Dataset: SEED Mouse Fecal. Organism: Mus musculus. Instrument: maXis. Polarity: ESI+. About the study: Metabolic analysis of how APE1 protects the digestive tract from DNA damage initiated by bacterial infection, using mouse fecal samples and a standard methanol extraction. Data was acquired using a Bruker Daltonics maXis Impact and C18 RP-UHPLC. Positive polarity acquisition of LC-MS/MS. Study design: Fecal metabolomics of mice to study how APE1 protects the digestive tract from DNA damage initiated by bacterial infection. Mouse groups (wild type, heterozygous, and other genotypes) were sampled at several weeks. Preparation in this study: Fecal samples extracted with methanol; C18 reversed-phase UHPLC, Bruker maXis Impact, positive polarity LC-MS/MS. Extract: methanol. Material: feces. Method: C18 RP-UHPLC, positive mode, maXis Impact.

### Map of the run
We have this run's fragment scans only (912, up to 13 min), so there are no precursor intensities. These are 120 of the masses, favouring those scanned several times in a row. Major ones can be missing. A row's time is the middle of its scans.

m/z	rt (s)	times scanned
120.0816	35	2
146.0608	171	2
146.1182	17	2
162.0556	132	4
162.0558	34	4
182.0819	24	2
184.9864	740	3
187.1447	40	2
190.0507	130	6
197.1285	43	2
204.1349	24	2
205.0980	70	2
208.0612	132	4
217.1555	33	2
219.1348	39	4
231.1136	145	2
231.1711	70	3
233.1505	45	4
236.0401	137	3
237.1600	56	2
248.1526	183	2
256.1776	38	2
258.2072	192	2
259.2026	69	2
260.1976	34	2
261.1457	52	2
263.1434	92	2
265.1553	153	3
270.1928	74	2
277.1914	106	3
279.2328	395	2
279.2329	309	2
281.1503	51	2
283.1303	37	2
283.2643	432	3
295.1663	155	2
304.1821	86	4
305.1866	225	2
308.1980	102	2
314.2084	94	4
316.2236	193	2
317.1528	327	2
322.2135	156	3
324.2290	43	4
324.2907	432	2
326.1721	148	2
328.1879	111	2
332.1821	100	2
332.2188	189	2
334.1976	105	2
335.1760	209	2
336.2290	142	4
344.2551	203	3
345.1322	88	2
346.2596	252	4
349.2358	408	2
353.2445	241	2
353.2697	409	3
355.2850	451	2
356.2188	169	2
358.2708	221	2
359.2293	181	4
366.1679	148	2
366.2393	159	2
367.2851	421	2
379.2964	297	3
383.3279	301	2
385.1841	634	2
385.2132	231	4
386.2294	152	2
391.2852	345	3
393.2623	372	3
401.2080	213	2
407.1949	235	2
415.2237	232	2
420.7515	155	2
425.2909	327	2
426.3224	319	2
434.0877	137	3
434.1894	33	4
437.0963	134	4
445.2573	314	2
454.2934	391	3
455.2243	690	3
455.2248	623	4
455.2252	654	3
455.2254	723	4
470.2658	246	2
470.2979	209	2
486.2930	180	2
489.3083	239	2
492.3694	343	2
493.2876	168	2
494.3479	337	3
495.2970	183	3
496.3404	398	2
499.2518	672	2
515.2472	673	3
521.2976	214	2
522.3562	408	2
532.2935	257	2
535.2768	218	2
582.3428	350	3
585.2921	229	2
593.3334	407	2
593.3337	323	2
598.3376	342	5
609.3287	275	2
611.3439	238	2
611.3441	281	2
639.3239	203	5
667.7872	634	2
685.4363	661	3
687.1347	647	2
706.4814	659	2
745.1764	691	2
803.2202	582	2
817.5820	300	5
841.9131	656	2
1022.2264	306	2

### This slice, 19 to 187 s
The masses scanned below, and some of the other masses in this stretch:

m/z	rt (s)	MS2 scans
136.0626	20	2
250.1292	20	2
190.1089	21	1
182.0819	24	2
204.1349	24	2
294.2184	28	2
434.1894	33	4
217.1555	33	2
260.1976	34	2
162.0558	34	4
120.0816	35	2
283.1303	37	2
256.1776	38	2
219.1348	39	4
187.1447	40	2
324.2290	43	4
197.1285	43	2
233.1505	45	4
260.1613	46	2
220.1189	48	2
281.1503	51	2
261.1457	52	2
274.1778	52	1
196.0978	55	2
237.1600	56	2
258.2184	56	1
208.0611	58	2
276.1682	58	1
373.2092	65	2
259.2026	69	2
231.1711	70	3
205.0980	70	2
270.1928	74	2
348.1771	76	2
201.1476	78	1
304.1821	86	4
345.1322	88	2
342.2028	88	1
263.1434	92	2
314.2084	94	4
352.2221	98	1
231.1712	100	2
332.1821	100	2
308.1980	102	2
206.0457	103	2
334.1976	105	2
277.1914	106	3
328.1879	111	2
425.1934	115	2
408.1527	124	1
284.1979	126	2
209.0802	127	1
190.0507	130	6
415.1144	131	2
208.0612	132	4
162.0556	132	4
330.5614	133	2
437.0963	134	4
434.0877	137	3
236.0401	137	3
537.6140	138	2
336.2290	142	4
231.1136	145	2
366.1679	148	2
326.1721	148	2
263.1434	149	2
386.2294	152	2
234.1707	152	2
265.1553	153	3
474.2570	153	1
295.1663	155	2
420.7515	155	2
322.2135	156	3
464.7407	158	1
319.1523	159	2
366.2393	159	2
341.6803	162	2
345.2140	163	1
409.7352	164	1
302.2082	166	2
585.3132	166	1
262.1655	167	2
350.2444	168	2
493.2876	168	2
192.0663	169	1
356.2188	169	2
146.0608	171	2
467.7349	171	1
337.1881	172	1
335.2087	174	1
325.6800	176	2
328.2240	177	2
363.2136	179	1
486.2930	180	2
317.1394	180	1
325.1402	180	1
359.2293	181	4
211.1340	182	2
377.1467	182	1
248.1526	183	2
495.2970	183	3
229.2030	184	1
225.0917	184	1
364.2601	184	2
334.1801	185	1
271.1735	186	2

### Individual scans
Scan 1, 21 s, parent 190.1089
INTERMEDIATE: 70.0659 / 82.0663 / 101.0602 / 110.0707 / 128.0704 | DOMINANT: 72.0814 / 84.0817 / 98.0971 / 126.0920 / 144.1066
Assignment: Ion formula probably C8H16NO4+. This spectrum alone may not be enough to confirm it.
Fragment ions:
70.0659: C4H8N+
72.0814: C4H10N+
82.0663: C5H8N+
84.0817: C5H10N+
98.0971: C6H12N+ loss of C2H4O4
101.0602: C5H9O2+ loss of C3H7NO2
126.0920: C7H12NO+ loss of CH2O2 + H2O
128.0704: C6H10NO2+ loss of C2H6O2

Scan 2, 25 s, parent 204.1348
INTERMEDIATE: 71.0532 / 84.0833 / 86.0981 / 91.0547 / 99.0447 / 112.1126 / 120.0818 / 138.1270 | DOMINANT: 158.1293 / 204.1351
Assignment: Ion formula probably C8H18N3O3+. Likely class: Carboxylic acids and derivatives.
Fragment ions:
91.0547: C7H7+
99.0447: C5H7O2+
112.1126: C7H14N+ loss of CH4N2O3
158.1293: C7H16N3O+ loss of CH2O2
204.1351: C8H18N3O3+ (precursor)

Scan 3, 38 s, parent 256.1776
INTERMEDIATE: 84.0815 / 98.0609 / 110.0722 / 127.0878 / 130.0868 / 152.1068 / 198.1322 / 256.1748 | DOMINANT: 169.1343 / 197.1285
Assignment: Likely formula C11H21N5O2 ([M+H]+, ion C11H22N5O2+). Likely class: Carboxylic acids and derivatives.
Fragment ions:
84.0815: C5H10N+
98.0609: C5H8NO+
110.0722: C5H8N3+
127.0878: C6H11N2O+
130.0868: C6H12NO2+
152.1068: C7H12N4+•
169.1343: C9H17N2O+ loss of C2H5N3O
Ranked candidates for C11H21N5O2 [M+H]+:
CC(C)C1NC(=O)C(CCCNC(=N)N)NC1=O (in silico) 0.11
other 0.89

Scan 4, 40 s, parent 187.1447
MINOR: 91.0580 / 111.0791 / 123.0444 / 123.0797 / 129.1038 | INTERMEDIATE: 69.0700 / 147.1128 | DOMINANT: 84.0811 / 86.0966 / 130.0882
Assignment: Likely formula C9H18N2O2 ([M+H]+, ion C9H19N2O2+).
Fragment ions:
69.0700: C5H9+
84.0811: C5H10N+
86.0966: C5H12N+
129.1038: C6H13N2O+ loss of C3H6O
147.1128: C6H15N2O2+ loss of C3H4

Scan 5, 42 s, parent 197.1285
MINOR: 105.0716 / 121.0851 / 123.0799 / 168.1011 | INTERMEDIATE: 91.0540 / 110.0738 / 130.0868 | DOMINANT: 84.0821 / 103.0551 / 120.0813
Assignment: Tentatively Methyl l-phenylalaninate, COC(=O)C(N)Cc1ccccc1 or a related isomer (C10H13NO2, [M+NH4]+).
Fragment ions:
84.0821: C5H10N+
91.0540: C7H7+
103.0551: C8H7+
120.0813: C8H10N+ loss of C2H7NO2
130.0868: C6H12NO2+ loss of C4H5N
Ranked candidates for C10H13NO2 [M+NH4]+:
Methyl l-phenylalaninate, COC(=O)C(N)Cc1ccccc1 0.34
N-(2-hydroxy-2-phenylethyl)acetamide, CC(=O)NCC(O)c1ccccc1 0.04
other 0.62

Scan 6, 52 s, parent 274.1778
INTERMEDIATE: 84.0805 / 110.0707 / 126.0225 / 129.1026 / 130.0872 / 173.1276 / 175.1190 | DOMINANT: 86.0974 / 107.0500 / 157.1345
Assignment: Ion formula probably C12H24N3O4+. This ion alone may not settle the call.
Fragment ions:
84.0805: C5H10N+
86.0974: C5H12N+
107.0500: C7H7O+
129.1026: C6H13N2O+
130.0872: C6H12NO2+
157.1345: C8H17N2O+

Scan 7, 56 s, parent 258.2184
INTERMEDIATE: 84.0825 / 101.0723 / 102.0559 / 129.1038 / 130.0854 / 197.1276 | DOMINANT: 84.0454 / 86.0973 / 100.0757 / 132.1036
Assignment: Ion formula probably C13H28N3O2+. This spectrum alone may not be enough to confirm it.
Fragment ions:
84.0454: C4H6NO+
86.0973: C5H12N+
100.0757: C5H10NO+
101.0723: C4H9N2O+
102.0559: C4H8NO2+
129.1038: C6H13N2O+
Ranked candidates for C13H27N3O2 [M+H]+:
N-[4-[3-(propanoylamino)propylamino]butyl]propanamide, CCC(=O)NCCCCNCCCNC(=O)CC 0.16
other 0.84

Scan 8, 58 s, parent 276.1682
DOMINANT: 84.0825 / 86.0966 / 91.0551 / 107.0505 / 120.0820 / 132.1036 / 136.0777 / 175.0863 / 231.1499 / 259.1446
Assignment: By mass alone: 120.0820 C8H10N+, 107.0505 C7H7O+, 91.0551 C7H7+, 86.0966 C5H12N+. Commonly read as 120.0820 (phenylalanine immonium), 91.0551 (benzyl or tropylium), 86.0966 (leucine or isoleucine immonium), though other structures fit. Ranked ion formulas (unconfirmed): C13H23N3NaO2+ 0.10. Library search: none.

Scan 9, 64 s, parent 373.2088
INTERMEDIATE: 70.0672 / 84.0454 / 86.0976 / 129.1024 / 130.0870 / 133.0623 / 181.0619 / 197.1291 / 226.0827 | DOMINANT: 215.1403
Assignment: Likely formula C16H28N4O6 ([M+H]+, ion C16H29N4O6+).
Fragment ions:
84.0454: C4H6NO+
86.0976: C5H12N+
129.1024: C6H13N2O+
130.0870: C6H12NO2+
133.0623: C4H9N2O3+
181.0619: C8H9N2O3+
197.1291: C10H17N2O2+
215.1403: C10H19N2O3+
226.0827: C9H12N3O4+

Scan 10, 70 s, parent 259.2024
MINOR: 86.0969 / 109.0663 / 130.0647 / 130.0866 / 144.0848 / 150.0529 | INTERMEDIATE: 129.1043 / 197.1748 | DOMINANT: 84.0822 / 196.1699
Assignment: By mass alone: 86.0969 C5H12N+. No formula scored well. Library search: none.

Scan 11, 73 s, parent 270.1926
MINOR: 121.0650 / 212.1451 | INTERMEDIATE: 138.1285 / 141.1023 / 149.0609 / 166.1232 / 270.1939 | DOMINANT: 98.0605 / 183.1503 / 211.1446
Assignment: Tentatively cyclo(L-Leu-Arg), CC(C)CC1NC(=O)C(CCCNC(=N)N)NC1=O or a related isomer (C12H23N5O2, [M+H]+). Likely class: Carboxylic acids and derivatives.
Fragment ions:
98.0605: C5H8NO+
121.0650: C8H9O+
138.1285: C9H16N+
141.1023: C7H13N2O+
166.1232: C10H16NO+
183.1503: C10H19N2O+ loss of C2H5N3O
211.1446: C11H19N2O2+ loss of CH5N3
270.1939: C12H24N5O2+ (precursor)

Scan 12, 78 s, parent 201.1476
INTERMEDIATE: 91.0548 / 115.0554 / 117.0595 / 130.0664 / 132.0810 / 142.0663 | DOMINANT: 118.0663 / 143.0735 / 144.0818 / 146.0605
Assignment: No formula scored well. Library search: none.

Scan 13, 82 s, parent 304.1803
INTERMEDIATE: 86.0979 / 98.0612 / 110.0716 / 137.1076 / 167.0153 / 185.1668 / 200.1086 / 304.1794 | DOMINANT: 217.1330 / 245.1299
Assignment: By mass alone: 137.1076 C8H13N2+, 110.0716 C5H8N3+, 98.0612 C5H8NO+. Commonly read as 110.0716 (histidine immonium), though other structures fit. No formula scored well. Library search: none.

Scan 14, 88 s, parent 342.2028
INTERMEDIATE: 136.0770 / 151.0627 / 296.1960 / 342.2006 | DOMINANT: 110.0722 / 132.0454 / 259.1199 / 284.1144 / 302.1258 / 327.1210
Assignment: By mass alone: 136.0770 C8H10NO+. Commonly read as 136.0770 (tyrosine immonium), though other structures fit. No formula scored well. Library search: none.

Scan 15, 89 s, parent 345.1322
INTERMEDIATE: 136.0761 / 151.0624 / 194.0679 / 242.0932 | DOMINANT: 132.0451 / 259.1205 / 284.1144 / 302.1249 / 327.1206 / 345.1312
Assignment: No formula scored well. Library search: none.

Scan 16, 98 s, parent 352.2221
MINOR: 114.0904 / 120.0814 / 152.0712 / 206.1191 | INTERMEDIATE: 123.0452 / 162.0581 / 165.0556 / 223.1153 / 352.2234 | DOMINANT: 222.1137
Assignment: Likely formula C18H29N3O4 ([M+H]+, ion C18H30N3O4+). This scan alone may not settle the call.
Fragment ions:
120.0814: C8H10N+
123.0452: C7H7O2+
152.0712: C8H10NO2+
165.0556: C9H9O3+
206.1191: C12H16NO2+
222.1137: C12H16NO3+
352.2234: C18H30N3O4+ (precursor)
Ranked candidates for C18H29N3O4 [M+H]+:
CC(=O)NCCCCNCCCNC(=O)CCc1ccc(O)c(O)c1 (in silico) 0.10
CC(=O)NCCCNCCCCNC(=O)CCc1ccc(O)c(O)c1 (in silico) 0.05
other 0.85

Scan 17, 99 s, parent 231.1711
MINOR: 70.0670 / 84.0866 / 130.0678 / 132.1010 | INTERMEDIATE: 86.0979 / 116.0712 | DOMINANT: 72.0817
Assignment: Likely formula C11H22N2O3 ([M+H]+, ion C11H23N2O3+). Likely class: Carboxylic acids and derivatives. This scan alone may not settle the call.
Fragment ions:
72.0817: C4H10N+
86.0979: C5H12N+
116.0712: C5H10NO2+
Ranked candidates for C11H22N2O3 [M+H]+:
Valylleucine, CC(C)CC(NC(=O)C(N)C(C)C)C(=O)O 0.07
ValylIsoleucine, CCC(C)C(NC(=O)C(N)C(C)C)C(=O)O 0.04
other 0.89

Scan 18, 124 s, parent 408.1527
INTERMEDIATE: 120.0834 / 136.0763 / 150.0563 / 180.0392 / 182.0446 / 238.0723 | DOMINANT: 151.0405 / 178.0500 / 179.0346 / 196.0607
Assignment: Likely formula C16H25NO11 ([M+H]+, ion C16H26NO11+).
Fragment ions:
136.0763: C8H10NO+
150.0563: C8H8NO2+
151.0405: C8H7O3+
178.0500: C9H8NO3+
179.0346: C9H7O4+
196.0607: C9H10NO4+
Ranked candidates for C16H25NO11 [M+H]+:
COC1(C(=O)O)CC(O)C(NC(C)=O)C(C(OC(C)=O)C(O)COC(C)=O)O1 (in silico) 0.07
COC1(C(=O)O)CC(OC(C)=O)C(NC(C)=O)C(C(O)C(O)COC(C)=O)O1 0.03
other 0.90

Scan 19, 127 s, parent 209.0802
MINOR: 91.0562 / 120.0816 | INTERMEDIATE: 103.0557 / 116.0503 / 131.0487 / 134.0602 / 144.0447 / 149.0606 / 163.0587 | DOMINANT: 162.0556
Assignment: Ion formula probably C11H13O4+. This spectrum alone may not be enough to confirm it. Much of the strong signal is not assigned to this ion.

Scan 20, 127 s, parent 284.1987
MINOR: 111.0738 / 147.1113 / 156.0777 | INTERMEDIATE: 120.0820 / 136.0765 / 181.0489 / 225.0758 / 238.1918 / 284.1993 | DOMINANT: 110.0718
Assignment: By mass alone: 136.0765 C8H10NO+, 120.0820 C8H10N+, 110.0718 C5H8N3+. Commonly read as 120.0820 (phenylalanine immonium), 110.0718 (histidine immonium), though other structures fit. Ranked ion formulas (unconfirmed): C14H26N3O3+ 0.24. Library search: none.

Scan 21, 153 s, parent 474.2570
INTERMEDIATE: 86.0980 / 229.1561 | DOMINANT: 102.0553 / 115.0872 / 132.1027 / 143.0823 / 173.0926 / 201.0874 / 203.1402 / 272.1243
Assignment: Ion formula probably C20H36N5O8+.
Fragment ions:
102.0553: C4H8NO2+
115.0872: C5H11N2O+
132.1027: C6H14NO2+
143.0823: C6H11N2O2+
173.0926: C7H13N2O3+
201.0874: C8H13N2O4+
203.1402: C9H19N2O3+
229.1561: C11H21N2O3+
272.1243: C11H18N3O5+
Ranked candidates for C20H35N5O8 [M+H]+:
CCC(C)C(NC(=O)C(C)NC(=O)C(CCC(=O)O)NC(=O)C(C)NC(=O)C(C)N)C(=O)O (in silico) 0.12
other 0.88

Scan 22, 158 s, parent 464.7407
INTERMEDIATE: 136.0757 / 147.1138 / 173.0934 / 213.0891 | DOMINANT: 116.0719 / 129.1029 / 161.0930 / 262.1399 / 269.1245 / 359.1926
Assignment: By mass alone: 161.0930 C6H13N2O3+, 147.1138 C6H15N2O2+, 116.0719 C5H10NO2+. No formula scored well. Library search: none.

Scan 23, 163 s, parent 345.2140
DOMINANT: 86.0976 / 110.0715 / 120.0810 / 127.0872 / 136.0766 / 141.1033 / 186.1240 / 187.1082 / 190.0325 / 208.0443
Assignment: Likely formula C15H28N4O5 ([M+H]+, ion C15H29N4O5+).
Fragment ions:
86.0976: C5H12N+
110.0715: C5H8N3+
120.0810: C8H10N+
127.0872: C6H11N2O+
136.0766: C8H10NO+
141.1033: C7H13N2O+
186.1240: C8H16N3O2+
187.1082: C8H15N2O3+

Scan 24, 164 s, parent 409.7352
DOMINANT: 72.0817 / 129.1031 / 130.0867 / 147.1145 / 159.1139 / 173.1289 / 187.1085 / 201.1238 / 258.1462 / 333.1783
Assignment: By mass alone: 159.1139 C7H15N2O2+, 129.1031 C6H13N2O+, 72.0817 C4H10N+. No formula scored well. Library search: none.

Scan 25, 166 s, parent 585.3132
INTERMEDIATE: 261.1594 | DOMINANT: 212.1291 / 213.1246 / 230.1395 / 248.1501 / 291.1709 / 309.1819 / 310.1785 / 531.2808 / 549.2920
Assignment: Likely formula C27H44N4O10 ([M+H]+, ion C27H45N4O10+).
Fragment ions:
212.1291: C11H18NO3+
213.1246: C10H17N2O3+
230.1395: C11H20NO4+
248.1501: C11H22NO5+
291.1709: C16H23N2O3+
309.1819: C16H25N2O4+
310.1785: C15H24N3O4+
531.2808: C24H41N3O10+•
549.2920: C27H41N4O8+ loss of 2 H2O
Ranked candidates for C27H44N4O10 [M+H]+:
CC(C)CC(NCC(=O)C(O)C(O)C(O)CO)C(=O)N1CCCC1C(=O)N1CCCC1C(=O)N1CCCC1C(=O)O (in silico) 0.11
CCC(C)C(NCC(=O)C(O)C(O)C(O)CO)C(=O)N1CCCC1C(=O)N1CCCC1C(=O)N1CCCC1C(=O)O (in silico) 0.03
other 0.86

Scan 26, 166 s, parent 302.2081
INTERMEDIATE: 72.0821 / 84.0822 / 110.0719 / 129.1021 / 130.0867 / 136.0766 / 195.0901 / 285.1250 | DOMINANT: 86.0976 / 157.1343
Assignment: Likely formula C14H27N3O4 ([M+H]+, ion C14H28N3O4+).
Fragment ions:
72.0821: C4H10N+
86.0976: C5H12N+
110.0719: C5H8N3+
129.1021: C6H13N2O+
130.0867: C6H12NO2+
136.0766: C8H10NO+
157.1343: C8H17N2O+
Ranked candidates for C14H27N3O4 [M+H]+:
Ala-Leu-Val, CC(C)CC(NC(=O)C(C)N)C(=O)NC(C(=O)O)C(C)C 0.12
Ala-Ile-Val, CCC(C)C(NC(=O)C(C)N)C(=O)NC(C(=O)O)C(C)C 0.11
Leu-Ala-Val, CC(C)CC(N)C(=O)NC(C)C(=O)NC(C(=O)O)C(C)C 0.03
other 0.74

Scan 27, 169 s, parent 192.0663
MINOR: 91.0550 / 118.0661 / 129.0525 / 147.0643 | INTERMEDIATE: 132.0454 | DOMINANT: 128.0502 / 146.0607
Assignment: Level 2: (2-oxo-2,3-dihydro-1H-indol-3-yl)acetic acid | C10H9NO3 | [M+H]+ | O=C(O)CC1C(=O)Nc2ccccc21 Alternative with the same formula: 2-oxo-1,2,3,4-tetrahydroquinoline-4-carboxylic acid (O=C1CC(C(=O)O)c2ccccc2N1). Class: Indoles and derivatives.
Fragment ions:
91.0550: C7H7+
118.0661: C8H8N+ loss of C2H2O3
128.0502: C9H6N+ loss of CH2O2 + H2O
132.0454: C8H6NO+ loss of C2H4O2
146.0607: C9H8NO+ loss of CH2O2

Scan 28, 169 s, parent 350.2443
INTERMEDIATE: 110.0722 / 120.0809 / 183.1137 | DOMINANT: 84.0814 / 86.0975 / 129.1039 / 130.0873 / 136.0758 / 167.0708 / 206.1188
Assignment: Likely formula C19H31N3O3 ([M+H]+, ion C19H32N3O3+). This scan alone may not settle the call.
Fragment ions:
84.0814: C5H10N+
86.0975: C5H12N+
110.0722: C5H8N3+
120.0809: C8H10N+
129.1039: C6H13N2O+
130.0873: C6H12NO2+
136.0758: C8H10NO+
167.0708: C9H11O3+
183.1137: C9H15N2O2+
206.1188: C12H16NO2+
Ranked candidates for C19H31N3O3 [M+H]+:
CCC(=O)NCCCCNCCCNC(=O)CCc1ccc(O)cc1 (in silico) 0.11
other 0.89

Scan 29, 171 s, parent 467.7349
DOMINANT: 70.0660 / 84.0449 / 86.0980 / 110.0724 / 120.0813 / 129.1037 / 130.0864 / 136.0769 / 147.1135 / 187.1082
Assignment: By mass alone: 147.1135 C6H15N2O2+, 136.0769 C8H10NO+, 129.1037 C6H13N2O+, 120.0813 C8H10N+, 84.0449 C4H6NO+, 70.0660 C4H8N+. Commonly read as 136.0769 (tyrosine immonium), 120.0813 (phenylalanine immonium), 84.0449 (glutamate or glutamine fragment), though other structures fit. No formula scored well. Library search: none.

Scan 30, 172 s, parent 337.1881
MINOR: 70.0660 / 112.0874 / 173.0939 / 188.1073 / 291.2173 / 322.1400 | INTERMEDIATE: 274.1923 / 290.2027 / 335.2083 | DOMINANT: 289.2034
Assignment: Probably not a sample metabolite as such: calcium adduct ion, CaC18H33OS+.

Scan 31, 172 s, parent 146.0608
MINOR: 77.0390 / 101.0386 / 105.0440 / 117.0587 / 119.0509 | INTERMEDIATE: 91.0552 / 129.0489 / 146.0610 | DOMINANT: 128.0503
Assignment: The ion is C9H8NO+. Likely class: Isoquinolines and derivatives. May be an in-source fragment.
Fragment ions:
77.0390: C6H5+ loss of C3H3NO
91.0552: C7H7+ loss of C2HNO
101.0386: C8H5+ loss of CH3NO
128.0503: C9H6N+ loss of H2O
146.0610: C9H8NO+ (precursor)

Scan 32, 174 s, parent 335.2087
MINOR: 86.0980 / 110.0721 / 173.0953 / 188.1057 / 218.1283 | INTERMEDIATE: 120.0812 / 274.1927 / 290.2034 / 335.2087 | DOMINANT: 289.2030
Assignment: Losses from the precursor: CH2O2 to 289.2030. Ranked ion formulas (unconfirmed): C17H27N4O3+ 0.67. Top candidate: [M+H]+ of C17H26N4O3. Under C17H27N4O3+: fragment formulas: 289.2030 C16H25N4O+, 274.1927 C16H24N3O+, 120.0812 C8H10N+, 110.0721 C5H8N3+. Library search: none.

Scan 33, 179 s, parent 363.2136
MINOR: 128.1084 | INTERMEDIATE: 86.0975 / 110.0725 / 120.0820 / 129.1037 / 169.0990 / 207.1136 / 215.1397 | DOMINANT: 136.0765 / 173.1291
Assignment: By mass alone: 136.0765 C8H10NO+, 129.1037 C6H13N2O+, 128.1084 C7H14NO+, 120.0820 C8H10N+, 86.0975 C5H12N+. Commonly read as 136.0765 (tyrosine immonium), 120.0820 (phenylalanine immonium), though other structures fit. Ranked ion formulas (unconfirmed): C16H31N2O7+ 0.27. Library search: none.

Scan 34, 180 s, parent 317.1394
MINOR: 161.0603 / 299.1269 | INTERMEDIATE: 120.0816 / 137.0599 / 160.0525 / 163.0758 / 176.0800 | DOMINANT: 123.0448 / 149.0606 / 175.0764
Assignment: By mass alone: 123.0448 C7H7O2+, 120.0816 C8H10N+. Ranked ion formulas (unconfirmed): C12H22N4O4P+ 0.26. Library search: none.

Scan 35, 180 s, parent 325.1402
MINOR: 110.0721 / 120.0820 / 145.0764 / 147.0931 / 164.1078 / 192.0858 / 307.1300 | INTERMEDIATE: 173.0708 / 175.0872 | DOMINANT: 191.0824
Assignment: Likely Quinoxalinedione + 2Methyl +, Cc1cc2[nH]c(=O)c(=O)n(CC(O)C(O)C(O)CO)c2cc1C (C15H20N2O6, [M+H]+). Likely class: Diazanaphthalenes.
Fragment ions:
120.0820: C8H10N+
145.0764: C9H9N2+
147.0931: C9H11N2+
164.1078: C10H14NO+
175.0872: C10H11N2O+
191.0824: C10H11N2O2+ (*n1c(=O)c(=O)[nH]c2cc(C)c(C)cc21)
307.1300: C15H19N2O5+ loss of H2O
Ranked candidates for C15H20N2O6 [M+H]+:
Quinoxalinedione + 2Methyl +, Cc1cc2[nH]c(=O)c(=O)n(CC(O)C(O)C(O)CO)c2cc1C 0.76
Cc1cc2[nH]c(=O)c(=O)[nH]c2c(CC(O)C(O)C(O)CO)c1C 0.05
other 0.19

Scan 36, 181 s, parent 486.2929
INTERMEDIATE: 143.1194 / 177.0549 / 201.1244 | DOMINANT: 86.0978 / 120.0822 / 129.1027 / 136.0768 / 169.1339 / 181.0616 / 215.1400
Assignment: Likely formula C22H39N5O7 ([M+H]+, ion C22H40N5O7+). Likely class: Polypeptides. This scan alone may not settle the call.
Fragment ions:
86.0978: C5H12N+
120.0822: C8H10N+
129.1027: C6H13N2O+
136.0768: C8H10NO+
143.1194: C7H15N2O+
169.1339: C9H17N2O+
177.0549: C10H9O3+
181.0616: C8H9N2O3+
201.1244: C9H17N2O3+
215.1400: C10H19N2O3+

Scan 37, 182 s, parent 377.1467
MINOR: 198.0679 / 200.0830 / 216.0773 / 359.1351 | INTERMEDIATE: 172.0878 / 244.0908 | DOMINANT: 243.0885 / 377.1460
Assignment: C17H20N4O6, [M+H]+: Riboflavin or an isomer (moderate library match). C(C(O)C(O)C(O)CO)n1c2nc(=O)[nH]c(=O)c-2nc2cc(C)c(C)cc21. Class: Pteridines and derivatives.
Fragment ions:
172.0878: C10H10N3+
198.0679: C11H8N3O+
200.0830: C11H10N3O+
359.1351: C17H19N4O5+ loss of H2O
377.1460: C17H21N4O6+ (precursor)

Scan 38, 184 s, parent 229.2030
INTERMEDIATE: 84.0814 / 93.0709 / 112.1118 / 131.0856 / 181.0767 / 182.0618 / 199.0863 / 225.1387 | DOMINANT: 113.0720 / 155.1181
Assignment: Ion formula probably C11H25N4O+. This spectrum alone may not be enough to confirm it.
Fragment ions:
84.0814: C5H10N+
93.0709: C7H9+
112.1118: C7H14N+
113.0720: C5H9N2O+
155.1181: C8H15N2O+ loss of C3H10N2
Ranked candidates for C11H24N4O [M+H]+:
NCCCNCCCCN1CCCNC1=O (in silico) 0.11
other 0.89

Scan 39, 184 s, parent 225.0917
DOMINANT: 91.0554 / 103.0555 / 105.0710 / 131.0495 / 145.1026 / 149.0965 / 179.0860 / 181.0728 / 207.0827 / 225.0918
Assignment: Losses from the precursor: H2O to 207.0827, CH2O2 to 179.0860. By mass alone: 145.1026 C11H13+, 105.0710 C8H9+, 103.0555 C8H7+, 91.0554 C7H7+. Commonly read as 91.0554 (benzyl or tropylium), though other structures fit. No formula scored well. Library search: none.

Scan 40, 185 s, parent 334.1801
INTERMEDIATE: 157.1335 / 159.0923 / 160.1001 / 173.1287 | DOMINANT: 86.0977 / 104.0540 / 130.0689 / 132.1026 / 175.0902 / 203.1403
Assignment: Ion formula probably C14H28N3O4S+.
Fragment ions:
86.0977: C5H12N+
104.0540: C4H10NS+
130.0689: C6H12NS+
132.1026: C6H14NO2+
157.1335: C8H17N2O+
159.0923: C10H11N2+
160.1001: C10H12N2+•
173.1287: C8H17N2O2+
175.0902: C7H15N2OS+
203.1403: C9H19N2O3+
Ranked candidates for C14H27N3O4S [M+H]+:
Ala-Met-Leu, CSCCC(NC(=O)C(C)N)C(=O)NC(CC(C)C)C(=O)O 0.15
Met-Ala-Ile, CCC(C)C(NC(=O)C(C)NC(=O)C(N)CCSC)C(=O)O 0.08
Met-Ala-Leu, CSCCC(N)C(=O)NC(C)C(=O)NC(CC(C)C)C(=O)O 0.07
Cys-Val-Leu, CC(C)CC(NC(=O)C(NC(=O)C(N)CS)C(C)C)C(=O)O 0.04
Ala-Met-Ile, CCC(C)C(NC(=O)C(CCSC)NC(=O)C(C)N)C(=O)O 0.03
other 0.63

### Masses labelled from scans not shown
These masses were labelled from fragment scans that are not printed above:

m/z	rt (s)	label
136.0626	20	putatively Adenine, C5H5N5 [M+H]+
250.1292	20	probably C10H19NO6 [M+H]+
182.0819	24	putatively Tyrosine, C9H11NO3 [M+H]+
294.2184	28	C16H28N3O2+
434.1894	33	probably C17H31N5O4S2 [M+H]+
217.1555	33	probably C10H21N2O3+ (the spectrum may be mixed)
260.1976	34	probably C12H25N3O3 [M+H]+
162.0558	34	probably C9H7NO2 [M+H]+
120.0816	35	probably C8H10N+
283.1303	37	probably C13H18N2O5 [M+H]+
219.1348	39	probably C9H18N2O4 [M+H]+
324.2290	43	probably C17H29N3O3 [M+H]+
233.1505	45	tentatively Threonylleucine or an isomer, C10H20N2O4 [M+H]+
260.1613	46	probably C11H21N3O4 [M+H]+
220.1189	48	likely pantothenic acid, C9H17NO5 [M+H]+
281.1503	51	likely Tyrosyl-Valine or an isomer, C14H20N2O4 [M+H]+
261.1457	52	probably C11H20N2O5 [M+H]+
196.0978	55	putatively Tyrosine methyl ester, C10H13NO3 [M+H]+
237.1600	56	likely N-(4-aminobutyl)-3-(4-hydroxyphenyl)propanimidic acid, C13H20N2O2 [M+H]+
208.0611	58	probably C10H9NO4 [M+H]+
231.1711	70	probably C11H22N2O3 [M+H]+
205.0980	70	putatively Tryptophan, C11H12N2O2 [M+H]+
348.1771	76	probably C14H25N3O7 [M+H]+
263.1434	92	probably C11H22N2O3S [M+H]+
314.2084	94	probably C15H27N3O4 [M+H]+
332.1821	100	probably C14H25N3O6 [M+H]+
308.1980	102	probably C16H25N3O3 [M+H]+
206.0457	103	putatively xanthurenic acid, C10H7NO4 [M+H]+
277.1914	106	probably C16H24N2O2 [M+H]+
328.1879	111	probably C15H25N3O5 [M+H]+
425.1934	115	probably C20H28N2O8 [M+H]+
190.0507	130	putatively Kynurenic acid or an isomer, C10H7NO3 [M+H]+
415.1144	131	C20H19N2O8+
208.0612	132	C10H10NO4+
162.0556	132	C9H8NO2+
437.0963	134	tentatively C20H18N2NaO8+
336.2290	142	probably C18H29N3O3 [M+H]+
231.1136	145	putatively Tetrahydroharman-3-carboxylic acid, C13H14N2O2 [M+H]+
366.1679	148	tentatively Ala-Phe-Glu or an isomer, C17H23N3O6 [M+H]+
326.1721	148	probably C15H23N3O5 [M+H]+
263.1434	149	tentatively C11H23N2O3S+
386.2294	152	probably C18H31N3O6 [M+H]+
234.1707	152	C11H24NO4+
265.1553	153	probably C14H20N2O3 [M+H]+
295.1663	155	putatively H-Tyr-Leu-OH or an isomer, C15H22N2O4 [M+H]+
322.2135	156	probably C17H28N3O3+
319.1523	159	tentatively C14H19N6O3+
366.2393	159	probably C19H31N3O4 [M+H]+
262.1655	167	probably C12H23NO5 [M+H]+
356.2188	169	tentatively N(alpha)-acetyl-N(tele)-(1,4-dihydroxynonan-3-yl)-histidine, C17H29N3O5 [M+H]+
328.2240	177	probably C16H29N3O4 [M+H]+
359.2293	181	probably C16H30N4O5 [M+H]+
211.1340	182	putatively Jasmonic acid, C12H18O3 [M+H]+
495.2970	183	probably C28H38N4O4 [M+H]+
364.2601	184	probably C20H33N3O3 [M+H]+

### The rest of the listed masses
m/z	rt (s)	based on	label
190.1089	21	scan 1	tentatively C8H16NO4+
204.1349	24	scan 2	tentatively C8H18N3O3+
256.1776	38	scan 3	probably C11H21N5O2 [M+H]+
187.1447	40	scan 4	probably C9H18N2O2 [M+H]+
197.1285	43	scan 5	tentatively Methyl l-phenylalaninate or an isomer, C10H13NO2 [M+NH4]+
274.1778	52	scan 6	tentatively C12H24N3O4+
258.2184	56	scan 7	tentatively C13H28N3O2+
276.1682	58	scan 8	unknown
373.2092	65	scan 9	probably C16H28N4O6 [M+H]+
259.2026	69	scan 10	unknown
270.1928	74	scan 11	tentatively cyclo(L-Leu-Arg) or an isomer, C12H23N5O2 [M+H]+
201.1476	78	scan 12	unknown
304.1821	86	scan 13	unknown
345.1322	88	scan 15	unknown
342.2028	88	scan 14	unknown
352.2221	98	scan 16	probably C18H29N3O4 [M+H]+
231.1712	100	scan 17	probably C11H22N2O3 [M+H]+
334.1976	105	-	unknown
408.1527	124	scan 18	probably C16H25NO11 [M+H]+
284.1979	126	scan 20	unknown
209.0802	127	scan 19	tentatively C11H13O4+ (the spectrum may be mixed)
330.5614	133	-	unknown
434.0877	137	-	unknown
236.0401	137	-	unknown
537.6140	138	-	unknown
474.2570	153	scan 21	tentatively C20H36N5O8+
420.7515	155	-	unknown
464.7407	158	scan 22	unknown
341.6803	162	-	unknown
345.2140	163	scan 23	probably C15H28N4O5 [M+H]+
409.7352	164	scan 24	unknown
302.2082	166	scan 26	probably C14H27N3O4 [M+H]+
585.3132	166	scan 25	probably C27H44N4O10 [M+H]+
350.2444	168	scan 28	probably C19H31N3O3 [M+H]+
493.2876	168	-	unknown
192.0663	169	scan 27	putatively (2-oxo-2,3-dihydro-1H-indol-3-yl)acetic acid or an isomer, C10H9NO3 [M+H]+
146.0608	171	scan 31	C9H8NO+
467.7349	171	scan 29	unknown
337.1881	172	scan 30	probably a calcium adduct ion
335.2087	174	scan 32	unknown
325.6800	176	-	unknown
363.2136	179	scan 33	unknown
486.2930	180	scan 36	probably C22H39N5O7 [M+H]+
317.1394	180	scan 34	unknown
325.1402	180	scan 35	likely Quinoxalinedione + 2Methyl +, C15H20N2O6 [M+H]+
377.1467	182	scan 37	tentatively Riboflavin or an isomer, C17H20N4O6 [M+H]+
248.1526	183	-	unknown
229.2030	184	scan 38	tentatively C11H25N4O+
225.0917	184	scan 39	unknown
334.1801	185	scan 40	tentatively C14H28N3O4S+
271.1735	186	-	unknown